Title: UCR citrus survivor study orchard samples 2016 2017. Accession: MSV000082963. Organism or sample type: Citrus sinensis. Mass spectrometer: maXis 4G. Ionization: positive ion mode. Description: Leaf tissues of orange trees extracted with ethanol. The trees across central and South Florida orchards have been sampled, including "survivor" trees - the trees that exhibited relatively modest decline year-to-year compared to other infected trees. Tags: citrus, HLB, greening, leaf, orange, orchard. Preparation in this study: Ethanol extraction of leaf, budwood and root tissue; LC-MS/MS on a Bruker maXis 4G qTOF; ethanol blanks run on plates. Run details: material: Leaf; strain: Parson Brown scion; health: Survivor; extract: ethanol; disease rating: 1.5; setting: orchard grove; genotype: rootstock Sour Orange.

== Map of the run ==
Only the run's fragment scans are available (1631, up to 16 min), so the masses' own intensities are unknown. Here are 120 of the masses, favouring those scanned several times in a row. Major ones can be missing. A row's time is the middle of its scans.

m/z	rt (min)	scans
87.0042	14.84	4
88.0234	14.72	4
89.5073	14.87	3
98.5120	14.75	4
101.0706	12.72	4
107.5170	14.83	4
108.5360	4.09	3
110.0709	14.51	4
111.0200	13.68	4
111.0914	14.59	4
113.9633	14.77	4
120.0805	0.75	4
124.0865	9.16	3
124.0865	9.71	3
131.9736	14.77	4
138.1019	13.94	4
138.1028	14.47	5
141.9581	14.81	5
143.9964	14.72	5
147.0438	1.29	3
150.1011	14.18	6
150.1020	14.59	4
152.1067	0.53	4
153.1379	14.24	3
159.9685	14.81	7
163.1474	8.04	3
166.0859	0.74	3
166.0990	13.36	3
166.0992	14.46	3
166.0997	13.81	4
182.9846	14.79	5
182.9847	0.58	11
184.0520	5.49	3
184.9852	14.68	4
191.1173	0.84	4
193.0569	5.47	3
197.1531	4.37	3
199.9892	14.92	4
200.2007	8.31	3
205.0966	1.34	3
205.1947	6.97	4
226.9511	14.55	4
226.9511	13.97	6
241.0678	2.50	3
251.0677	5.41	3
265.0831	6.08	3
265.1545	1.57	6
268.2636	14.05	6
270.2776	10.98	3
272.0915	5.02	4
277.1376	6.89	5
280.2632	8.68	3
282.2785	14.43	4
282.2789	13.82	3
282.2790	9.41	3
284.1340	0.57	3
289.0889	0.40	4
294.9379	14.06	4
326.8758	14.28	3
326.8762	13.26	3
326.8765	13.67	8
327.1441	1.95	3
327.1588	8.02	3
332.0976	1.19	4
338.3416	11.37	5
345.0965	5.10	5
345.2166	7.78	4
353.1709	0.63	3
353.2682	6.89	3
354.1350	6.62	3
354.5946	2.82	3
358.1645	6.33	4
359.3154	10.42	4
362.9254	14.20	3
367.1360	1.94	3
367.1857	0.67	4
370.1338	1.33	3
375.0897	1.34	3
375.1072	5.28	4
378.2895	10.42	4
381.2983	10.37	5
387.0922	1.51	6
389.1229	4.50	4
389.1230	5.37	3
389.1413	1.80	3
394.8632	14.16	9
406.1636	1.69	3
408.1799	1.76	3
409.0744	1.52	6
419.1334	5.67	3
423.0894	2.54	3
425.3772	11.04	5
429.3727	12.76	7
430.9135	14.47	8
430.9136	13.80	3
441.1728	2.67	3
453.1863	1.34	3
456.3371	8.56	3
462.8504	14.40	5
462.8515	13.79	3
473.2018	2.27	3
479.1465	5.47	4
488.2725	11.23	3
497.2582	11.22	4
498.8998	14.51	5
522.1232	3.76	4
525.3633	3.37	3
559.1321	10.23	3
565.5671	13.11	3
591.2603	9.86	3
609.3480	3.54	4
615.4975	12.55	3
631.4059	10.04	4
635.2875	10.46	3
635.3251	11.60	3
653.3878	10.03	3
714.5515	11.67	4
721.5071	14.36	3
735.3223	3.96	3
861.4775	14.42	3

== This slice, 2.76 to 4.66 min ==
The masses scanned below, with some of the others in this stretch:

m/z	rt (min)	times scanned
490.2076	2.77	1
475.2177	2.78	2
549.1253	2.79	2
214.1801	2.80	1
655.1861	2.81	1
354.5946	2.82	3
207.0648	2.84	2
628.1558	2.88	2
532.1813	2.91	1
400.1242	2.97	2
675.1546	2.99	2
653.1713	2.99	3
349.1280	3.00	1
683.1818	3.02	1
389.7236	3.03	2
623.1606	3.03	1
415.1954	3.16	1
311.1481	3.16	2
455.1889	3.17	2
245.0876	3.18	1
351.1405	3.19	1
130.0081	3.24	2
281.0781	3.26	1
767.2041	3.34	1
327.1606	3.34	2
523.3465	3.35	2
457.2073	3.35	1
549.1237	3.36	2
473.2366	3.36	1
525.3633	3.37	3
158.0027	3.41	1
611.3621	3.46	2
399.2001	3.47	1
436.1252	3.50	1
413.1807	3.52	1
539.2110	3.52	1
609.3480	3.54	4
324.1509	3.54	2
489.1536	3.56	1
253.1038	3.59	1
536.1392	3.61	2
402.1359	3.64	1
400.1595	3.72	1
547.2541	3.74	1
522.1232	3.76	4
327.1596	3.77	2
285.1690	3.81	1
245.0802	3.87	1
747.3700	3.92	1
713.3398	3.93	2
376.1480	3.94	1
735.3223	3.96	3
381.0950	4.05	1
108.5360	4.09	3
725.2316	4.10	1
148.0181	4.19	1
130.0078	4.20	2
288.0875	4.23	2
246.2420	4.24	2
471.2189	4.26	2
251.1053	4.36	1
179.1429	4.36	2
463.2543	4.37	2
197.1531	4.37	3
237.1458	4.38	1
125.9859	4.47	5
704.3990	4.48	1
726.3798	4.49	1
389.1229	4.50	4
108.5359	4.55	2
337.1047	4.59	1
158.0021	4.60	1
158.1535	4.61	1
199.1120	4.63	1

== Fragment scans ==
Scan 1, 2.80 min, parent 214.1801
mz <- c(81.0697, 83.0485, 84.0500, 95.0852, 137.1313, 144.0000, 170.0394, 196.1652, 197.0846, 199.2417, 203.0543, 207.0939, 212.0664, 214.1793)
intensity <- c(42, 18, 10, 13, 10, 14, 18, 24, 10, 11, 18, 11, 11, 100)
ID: The ion is C12H24NO2+.

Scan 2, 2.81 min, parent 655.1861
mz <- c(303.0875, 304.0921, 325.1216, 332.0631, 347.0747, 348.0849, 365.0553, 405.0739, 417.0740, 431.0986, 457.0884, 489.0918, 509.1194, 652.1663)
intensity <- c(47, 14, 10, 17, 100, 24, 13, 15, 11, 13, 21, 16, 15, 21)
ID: Best ion formula, uncertain: C29H35O17+. (p = 0.87). Class: Flavonoids.
Peak formulas, by exact mass:
  365.0553 C9H17O15+
  347.0747 C17H15O8+
  325.1216 C23H17O2+
  303.0875 C16H15O6+

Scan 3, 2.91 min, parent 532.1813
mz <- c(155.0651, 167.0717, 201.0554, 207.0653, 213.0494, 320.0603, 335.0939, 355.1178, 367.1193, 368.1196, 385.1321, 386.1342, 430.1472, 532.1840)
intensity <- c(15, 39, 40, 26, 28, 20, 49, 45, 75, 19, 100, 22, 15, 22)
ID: Best ion formula, uncertain: C26H30NO11+. (p = 0.86).
Peak formulas, by exact mass:
  430.1472 C22H24NO8+ (C4H6O3 lost)
  368.1196 C13H22NO11+ (C13H8 lost)
  355.1178 C20H19O6+ (C6H11NO5 lost)
  320.0603 C11H14NO10+
  207.0653 C11H11O4+
  201.0554 C12H9O3+

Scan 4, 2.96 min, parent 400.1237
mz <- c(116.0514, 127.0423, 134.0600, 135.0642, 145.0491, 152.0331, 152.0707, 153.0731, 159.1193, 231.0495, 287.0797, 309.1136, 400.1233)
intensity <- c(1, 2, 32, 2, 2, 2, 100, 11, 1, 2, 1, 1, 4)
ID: C17H22NO10+; most likely C17H21NO10 as [M+H]+. No structure assigned. (p = 0.97).
Structure candidates for C17H21NO10 [M+H]+, most likely first:
  14% CNc1ccccc1C(=O)OC1OC(COC(=O)CC(=O)O)C(O)C(O)C1O (in silico)
  86% other
Peak formulas, by exact mass:
  400.1233 precursor
  152.0707 C8H10NO2+
  134.0600 C8H8NO+

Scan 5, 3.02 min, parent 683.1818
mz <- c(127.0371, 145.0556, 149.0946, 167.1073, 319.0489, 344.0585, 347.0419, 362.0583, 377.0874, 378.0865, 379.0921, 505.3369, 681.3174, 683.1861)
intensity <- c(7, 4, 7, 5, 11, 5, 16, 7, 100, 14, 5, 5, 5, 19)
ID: C30H35O18+; most likely C30H34O18 as [M+H]+. No structure assigned. (p = 0.90).
Peak formulas, by exact mass:
  683.1861 precursor
  377.0874 C18H17O9+
  347.0419 C16H11O9+
  319.0489 C8H15O13+
  167.1073 C10H15O2+
  149.0946 C10H13O+

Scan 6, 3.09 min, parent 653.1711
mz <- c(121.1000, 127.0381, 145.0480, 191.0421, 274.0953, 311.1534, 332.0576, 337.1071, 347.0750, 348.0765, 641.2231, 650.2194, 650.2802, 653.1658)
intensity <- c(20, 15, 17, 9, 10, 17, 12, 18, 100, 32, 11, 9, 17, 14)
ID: Best ion formula, uncertain: C29H33O17+. (p = 0.84).
Peak formulas, by exact mass:
  653.1658 precursor
  347.0750 C17H15O8+
  337.1071 C20H17O5+
  145.0480 C6H9O4+
  127.0381 C6H7O3+
  121.1000 C9H13+

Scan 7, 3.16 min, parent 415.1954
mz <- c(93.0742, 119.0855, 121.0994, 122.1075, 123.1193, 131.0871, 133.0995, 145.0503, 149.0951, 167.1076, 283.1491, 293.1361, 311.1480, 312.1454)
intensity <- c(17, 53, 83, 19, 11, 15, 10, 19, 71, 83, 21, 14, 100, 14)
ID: The ion is C20H31O9+. (p = 0.99).
Peak formulas, by exact mass:
  311.1480 C16H23O6+ (C4H8O3 lost)
  293.1361 C16H21O5+ (C4H10O4 lost)
  167.1076 C10H15O2+
  149.0951 C10H13O+
  145.0503 C6H9O4+
  119.0855 C9H11+

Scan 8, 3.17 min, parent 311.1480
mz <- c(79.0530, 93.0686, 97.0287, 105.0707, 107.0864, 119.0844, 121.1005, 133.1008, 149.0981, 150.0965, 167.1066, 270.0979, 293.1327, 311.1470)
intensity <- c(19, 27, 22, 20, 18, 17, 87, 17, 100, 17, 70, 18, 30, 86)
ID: C16H23O6+; most likely C16H22O6 as [M+H]+. No structure assigned. (p = 0.80).
Peak formulas, by exact mass:
  311.1470 precursor
  167.1066 C10H15O2+ (C6H8O4 lost)
  133.1008 C10H13+ (C6H10O6 lost)
  121.1005 C9H13+ (C7H10O6 lost)
  119.0844 C9H11+ (C7H12O6 lost)
  107.0864 C8H11+
  105.0707 C8H9+
  97.0287 C5H5O2+
  93.0686 C7H9+
  79.0530 C6H7+

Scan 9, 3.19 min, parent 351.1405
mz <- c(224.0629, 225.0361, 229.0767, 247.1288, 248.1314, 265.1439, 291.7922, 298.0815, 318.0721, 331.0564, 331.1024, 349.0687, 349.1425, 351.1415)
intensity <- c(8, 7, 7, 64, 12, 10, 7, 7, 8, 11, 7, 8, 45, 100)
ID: No confident match or formula.

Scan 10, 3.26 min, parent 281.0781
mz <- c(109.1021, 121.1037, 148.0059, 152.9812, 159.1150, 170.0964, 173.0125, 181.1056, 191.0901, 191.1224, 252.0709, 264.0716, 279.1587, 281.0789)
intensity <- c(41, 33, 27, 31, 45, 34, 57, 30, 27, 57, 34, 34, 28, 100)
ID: The ion is C15H14NaO4+. Another ion of the same compound would help confirm this. Some main peaks are unassigned, so the spectrum may be mixed.

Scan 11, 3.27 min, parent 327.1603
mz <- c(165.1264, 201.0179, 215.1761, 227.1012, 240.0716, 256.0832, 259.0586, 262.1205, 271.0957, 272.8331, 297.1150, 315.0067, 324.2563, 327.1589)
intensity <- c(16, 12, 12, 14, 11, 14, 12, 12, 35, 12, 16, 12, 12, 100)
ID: The ion is C20H23O4+. This scan alone may not settle the call.

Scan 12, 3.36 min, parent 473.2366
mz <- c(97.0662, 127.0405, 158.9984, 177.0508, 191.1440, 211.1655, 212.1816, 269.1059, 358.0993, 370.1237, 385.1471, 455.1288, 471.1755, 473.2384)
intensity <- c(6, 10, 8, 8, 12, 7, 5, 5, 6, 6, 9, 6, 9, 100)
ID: Best ion formula, uncertain: C21H38NaO10+. Another ion of the same compound would help confirm this.

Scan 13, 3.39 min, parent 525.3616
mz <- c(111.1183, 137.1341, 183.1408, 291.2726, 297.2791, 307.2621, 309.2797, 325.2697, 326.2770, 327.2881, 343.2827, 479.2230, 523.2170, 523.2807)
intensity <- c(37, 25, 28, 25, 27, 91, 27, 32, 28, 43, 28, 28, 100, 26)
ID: Best ion formula, uncertain: C26H53O10+. This scan alone may not settle the call. Some main peaks are unassigned, so the spectrum may be mixed.

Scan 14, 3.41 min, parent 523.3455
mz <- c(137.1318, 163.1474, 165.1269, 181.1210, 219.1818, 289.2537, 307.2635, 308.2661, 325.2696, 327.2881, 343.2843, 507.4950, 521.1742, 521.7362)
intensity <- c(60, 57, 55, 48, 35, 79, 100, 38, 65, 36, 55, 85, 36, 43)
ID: Neutral losses: C6H12O6 to 343.2843.

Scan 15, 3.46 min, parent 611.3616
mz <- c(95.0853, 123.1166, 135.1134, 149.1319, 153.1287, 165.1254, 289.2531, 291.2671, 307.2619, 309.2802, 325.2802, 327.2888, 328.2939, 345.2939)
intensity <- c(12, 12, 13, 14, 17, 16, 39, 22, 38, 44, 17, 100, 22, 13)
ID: Low-mass fragments fit 123.1166 C9H15+, 95.0853 C7H11+.

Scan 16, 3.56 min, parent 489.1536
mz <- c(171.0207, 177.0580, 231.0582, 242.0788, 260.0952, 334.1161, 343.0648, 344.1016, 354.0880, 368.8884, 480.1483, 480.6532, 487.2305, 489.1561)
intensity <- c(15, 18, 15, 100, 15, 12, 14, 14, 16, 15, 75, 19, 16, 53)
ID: No annotation.

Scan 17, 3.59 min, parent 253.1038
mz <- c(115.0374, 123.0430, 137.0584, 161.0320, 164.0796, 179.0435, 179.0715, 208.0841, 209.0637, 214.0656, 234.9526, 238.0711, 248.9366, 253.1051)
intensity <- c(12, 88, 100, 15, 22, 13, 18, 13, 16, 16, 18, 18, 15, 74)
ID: Not annotated.

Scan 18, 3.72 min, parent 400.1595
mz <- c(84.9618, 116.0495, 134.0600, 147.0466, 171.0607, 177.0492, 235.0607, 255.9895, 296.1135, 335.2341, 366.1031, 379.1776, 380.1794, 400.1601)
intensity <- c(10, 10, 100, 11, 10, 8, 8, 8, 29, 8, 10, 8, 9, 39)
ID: Low-mass fragments fit 116.0495 C8H6N+.

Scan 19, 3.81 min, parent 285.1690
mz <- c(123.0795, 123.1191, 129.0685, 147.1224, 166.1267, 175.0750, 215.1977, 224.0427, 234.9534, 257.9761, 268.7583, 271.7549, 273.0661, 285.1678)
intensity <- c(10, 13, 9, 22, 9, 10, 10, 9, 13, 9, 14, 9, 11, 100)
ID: Unassigned.

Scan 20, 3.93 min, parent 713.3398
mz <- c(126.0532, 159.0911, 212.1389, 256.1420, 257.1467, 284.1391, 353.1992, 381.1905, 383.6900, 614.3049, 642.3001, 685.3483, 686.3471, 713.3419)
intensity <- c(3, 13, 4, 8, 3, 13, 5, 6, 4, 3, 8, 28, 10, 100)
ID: C37H45N8O7+; most likely C37H44N8O7 as [M+H]+. No structure assigned. (p = 0.94). Class: Carboxylic acids and derivatives.
Structure candidates for C37H44N8O7 [M+H]+, most likely first:
  21% CC1NC(=O)CNC(=O)CNC(=O)C(Cc2ccccc2)NC(=O)C(Cc2c[nH]c3ccccc23)NC(=O)C2CCCN2C(=O)C2CCCN2C1=O (in silico)
  79% other
Peak formulas, by exact mass:
  713.3419 precursor
  685.3483 C36H45N8O6+ (CO lost)
  642.3001 C34H40N7O6+ (C3H5NO lost)
  614.3049 C33H40N7O5+ (C4H5NO2 lost)
  284.1391 C16H18N3O2+
  212.1389 C10H18N3O2+
  159.0911 C10H11N2+

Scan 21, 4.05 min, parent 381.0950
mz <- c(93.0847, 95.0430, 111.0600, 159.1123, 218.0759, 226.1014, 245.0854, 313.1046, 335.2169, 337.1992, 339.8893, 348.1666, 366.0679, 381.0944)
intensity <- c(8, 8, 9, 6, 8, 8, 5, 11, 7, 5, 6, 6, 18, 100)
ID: Best ion formula, uncertain: C19H18NaO7+. This scan alone may not settle the call.

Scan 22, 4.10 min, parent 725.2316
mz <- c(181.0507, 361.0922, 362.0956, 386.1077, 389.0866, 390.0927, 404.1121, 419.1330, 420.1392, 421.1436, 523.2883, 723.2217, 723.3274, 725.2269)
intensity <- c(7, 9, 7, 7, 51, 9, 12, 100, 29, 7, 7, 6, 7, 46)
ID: [M+H]+ of C33H40O18; a weak lead is Natsudaidain 3-(4-O-3-hydroxy-3-methylglutaroylglucoside), COc1ccc(-c2oc3c(OC)c(OC)c(OC)c(OC)c3c(=O)c2OC2OC(CO)C(OC(=O)CC(C)(O)CC(=O)O)C(O)C2O)cc1OC or something close to it. (p = 0.52).
Structure candidates for C33H40O18 [M+H]+, most likely first:
  43% Natsudaidain 3-(4-O-3-hydroxy-3-methylglutaroylglucoside), COc1ccc(-c2oc3c(OC)c(OC)c(OC)c(OC)c3c(=O)c2OC2OC(CO)C(OC(=O)CC(C)(O)CC(=O)O)C(O)C2O)cc1OC
  36% COc1ccc(-c2oc3c(OC)c(OC)c(OC)c(OC)c3c(=O)c2OC2OC(COC(=O)CC(C)(O)CC(=O)O)C(O)C(O)C2O)cc1OC
  21% other
Peak formulas, by exact mass:
  419.1330 C21H23O9+
  389.0866 C19H17O9+
  361.0922 C18H17O8+
  181.0507 C9H9O4+

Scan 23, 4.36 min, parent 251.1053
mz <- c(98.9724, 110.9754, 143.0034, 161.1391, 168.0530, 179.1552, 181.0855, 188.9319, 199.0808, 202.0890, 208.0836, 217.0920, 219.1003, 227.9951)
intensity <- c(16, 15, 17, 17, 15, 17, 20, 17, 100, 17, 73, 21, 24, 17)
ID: Unassigned.

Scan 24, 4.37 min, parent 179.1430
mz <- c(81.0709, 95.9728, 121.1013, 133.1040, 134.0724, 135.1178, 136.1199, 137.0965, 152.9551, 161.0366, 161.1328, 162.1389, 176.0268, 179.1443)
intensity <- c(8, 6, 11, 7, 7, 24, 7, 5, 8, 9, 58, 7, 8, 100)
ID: C12H19O+; most likely C12H18O as [M+H]+. No structure assigned. (p = 0.91).
Structure candidates, most likely first:
  14% Bicyclo[4.3.0]nonan-2-one, 8-isopropylidene-, CC(C)=C1CC2CCCC(=O)C2C1 as [M+H]+
  10% 6-Dodecen-4-olide, CCCCCC=CCC1CCC(=O)O1 as [M+H-H2O]+
  8% 4-(2,5-dimethylcyclohexylidene)but-2-enal, CC1CCC(C)C(=CC=CC=O)C1 as [M+H]+
  68% other
Peak formulas, by exact mass:
  179.1443 precursor
  161.1328 C12H17+ (H2O lost)
  137.0965 C9H13O+ (C3H6 lost)
  135.1178 C10H15+ (C2H4O lost)
  121.1013 C9H13+ (C3H6O lost)
  81.0709 C6H9+ (C6H10O lost)

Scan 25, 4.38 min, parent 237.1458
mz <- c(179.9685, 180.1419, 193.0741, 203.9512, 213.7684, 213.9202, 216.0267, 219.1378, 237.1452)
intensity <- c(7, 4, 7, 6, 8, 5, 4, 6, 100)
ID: The ion is C12H22NaO3+. Another ion of the same compound would help confirm this.

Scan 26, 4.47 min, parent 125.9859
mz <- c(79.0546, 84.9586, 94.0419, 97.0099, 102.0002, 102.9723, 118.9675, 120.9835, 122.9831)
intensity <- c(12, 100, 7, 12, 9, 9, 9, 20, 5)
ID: Reads as inorganic or metal-containing ion. (p = 0.80)

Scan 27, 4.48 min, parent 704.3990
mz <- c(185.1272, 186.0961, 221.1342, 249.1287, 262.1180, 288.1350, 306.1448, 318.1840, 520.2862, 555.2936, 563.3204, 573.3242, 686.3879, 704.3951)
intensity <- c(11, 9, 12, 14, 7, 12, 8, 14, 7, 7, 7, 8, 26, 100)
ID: C34H54N7O9+; most likely C34H53N7O9 as [M+H]+. No structure assigned. This scan alone may not settle the call. (p = 0.81).
Peak formulas, by exact mass:
  704.3951 precursor
  686.3879 C34H52N7O8+ (H2O lost)
  318.1840 C22H24NO+
  288.1350 C15H18N3O3+
  262.1180 C13H16N3O3+
  221.1342 C6H17N6O3+
  185.1272 C9H17N2O2+

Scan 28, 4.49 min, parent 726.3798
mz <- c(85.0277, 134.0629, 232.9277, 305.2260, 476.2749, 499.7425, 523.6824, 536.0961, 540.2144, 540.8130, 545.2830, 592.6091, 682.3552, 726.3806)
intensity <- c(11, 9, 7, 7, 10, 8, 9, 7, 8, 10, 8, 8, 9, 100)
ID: Appears at about the same time as scan 27, and together they fit one molecule, C34H53N7O9, as [M+H]+ there and [M+Na]+ here. That would make the ion C34H53N7NaO9+.
Peak formulas, by exact mass:
  726.3806 precursor
  540.2144 C23H31N7NaO7+ (C11H22O2 lost)
  85.0277 C4H5O2+

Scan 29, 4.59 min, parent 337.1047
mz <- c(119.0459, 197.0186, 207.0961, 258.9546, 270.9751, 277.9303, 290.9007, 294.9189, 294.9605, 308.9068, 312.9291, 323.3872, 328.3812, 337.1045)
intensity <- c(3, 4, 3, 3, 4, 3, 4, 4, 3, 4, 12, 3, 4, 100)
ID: The ion is C18H18NaO5+. Another ion of the same compound would help confirm this.

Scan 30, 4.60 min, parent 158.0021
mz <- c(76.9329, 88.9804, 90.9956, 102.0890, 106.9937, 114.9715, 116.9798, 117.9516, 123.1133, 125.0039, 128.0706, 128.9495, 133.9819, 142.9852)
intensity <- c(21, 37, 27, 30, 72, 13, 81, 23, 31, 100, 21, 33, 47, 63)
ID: Reads as inorganic or metal-containing ion. This scan alone may not settle the call. (p = 0.75)

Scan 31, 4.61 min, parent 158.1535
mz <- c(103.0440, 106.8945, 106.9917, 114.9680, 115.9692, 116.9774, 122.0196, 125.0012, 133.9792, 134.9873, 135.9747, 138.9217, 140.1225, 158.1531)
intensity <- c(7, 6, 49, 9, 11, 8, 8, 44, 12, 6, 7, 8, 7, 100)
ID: Best ion formula, uncertain: C9H20NO+. This scan alone may not settle the call. Some main peaks are unassigned, so the spectrum may be mixed.

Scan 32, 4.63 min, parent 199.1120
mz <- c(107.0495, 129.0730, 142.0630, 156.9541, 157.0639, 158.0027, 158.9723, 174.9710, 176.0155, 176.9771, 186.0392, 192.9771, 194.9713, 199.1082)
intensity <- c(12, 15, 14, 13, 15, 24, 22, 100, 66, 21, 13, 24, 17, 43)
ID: Best ion formula, uncertain: C14H15O+. This scan alone may not settle the call. Some main peaks are unassigned, so the spectrum may be mixed.

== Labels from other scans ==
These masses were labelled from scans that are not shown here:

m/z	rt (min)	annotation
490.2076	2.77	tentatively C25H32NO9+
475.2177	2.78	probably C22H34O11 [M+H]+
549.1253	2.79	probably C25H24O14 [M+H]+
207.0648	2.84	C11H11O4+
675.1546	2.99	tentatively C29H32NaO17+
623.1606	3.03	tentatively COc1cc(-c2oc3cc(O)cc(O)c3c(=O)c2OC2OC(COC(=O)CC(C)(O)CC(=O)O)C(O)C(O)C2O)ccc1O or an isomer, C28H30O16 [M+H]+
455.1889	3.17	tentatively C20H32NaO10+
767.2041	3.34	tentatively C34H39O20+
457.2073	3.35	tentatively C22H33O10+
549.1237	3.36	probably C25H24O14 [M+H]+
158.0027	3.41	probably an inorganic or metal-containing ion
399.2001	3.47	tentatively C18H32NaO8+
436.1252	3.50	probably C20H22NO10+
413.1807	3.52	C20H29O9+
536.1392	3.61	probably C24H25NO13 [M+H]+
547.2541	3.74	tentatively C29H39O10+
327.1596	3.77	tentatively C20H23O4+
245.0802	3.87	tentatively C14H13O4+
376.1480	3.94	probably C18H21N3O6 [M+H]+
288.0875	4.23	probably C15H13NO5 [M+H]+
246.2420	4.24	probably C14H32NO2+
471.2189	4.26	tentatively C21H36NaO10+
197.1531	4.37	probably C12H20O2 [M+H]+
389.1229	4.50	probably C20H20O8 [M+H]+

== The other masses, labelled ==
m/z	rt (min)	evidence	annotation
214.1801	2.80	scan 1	probably C12H24NO2+
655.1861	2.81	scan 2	tentatively C29H35O17+
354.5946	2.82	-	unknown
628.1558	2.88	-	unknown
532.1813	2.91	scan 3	tentatively C26H30NO11+
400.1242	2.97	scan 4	probably C17H21NO10 [M+H]+
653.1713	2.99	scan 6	tentatively C29H33O17+
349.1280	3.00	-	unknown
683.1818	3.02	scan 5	probably C30H34O18 [M+H]+
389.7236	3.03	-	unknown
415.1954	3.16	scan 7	C20H31O9+
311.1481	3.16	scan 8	probably C16H22O6 [M+H]+
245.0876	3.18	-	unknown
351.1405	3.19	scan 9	unknown
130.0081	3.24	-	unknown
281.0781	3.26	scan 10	probably C15H14NaO4+ (the spectrum may be mixed)
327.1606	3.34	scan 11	probably C20H23O4+
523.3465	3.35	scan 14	unknown
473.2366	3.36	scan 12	tentatively C21H38NaO10+
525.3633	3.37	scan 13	tentatively C26H53O10+ (the spectrum may be mixed)
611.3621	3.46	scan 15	unknown
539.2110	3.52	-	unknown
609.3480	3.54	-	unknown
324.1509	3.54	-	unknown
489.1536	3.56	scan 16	unknown
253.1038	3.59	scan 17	unknown
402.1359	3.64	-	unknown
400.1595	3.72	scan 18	unknown
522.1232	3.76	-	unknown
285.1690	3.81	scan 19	unknown
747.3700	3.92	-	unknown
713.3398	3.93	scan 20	probably C37H44N8O7 [M+H]+
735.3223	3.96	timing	probably [M+Na]+ of the molecule that gives 713.3398 (C37H44N8O7)
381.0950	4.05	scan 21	tentatively C19H18NaO7+
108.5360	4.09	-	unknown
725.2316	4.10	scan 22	tentatively Natsudaidain 3-(4-O-3-hydroxy-3-methylglutaroylglucoside) or an isomer, C33H40O18 [M+H]+
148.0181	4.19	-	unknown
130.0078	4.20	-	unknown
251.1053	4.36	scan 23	unknown
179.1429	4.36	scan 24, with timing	probably [M+H-H2O]+ of the molecule that gives 197.1531 (C12H20O2)
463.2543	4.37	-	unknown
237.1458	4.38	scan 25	probably C12H22NaO3+
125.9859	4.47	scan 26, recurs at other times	probably an inorganic or metal-containing ion (perhaps background, or a peak's tail)
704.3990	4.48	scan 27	probably C34H53N7O9 [M+H]+
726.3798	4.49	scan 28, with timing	probably [M+Na]+ of the molecule that gives 704.3990 (C34H53N7O9)
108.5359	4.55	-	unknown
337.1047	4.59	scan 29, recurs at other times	probably C18H18NaO5+ (perhaps background, or a peak's tail)
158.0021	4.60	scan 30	probably an inorganic or metal-containing ion
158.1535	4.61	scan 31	tentatively C9H20NO+ (the spectrum may be mixed)
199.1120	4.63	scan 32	tentatively C14H15O+ (the spectrum may be mixed)

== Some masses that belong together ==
- At 3.93 min, 2 masses probably come from one molecule, C37H44N8O7: 713.3398 [M+H]+ and 735.3223 [M+Na]+.
- At 4.37 min, 2 masses probably come from one molecule, C12H20O2: 197.1531 [M+H]+ and 179.1429 [M+H-H2O]+.
- At 4.48 min, 2 masses probably come from one molecule, C34H53N7O9: 704.3990 [M+H]+ and 726.3798 [M+Na]+.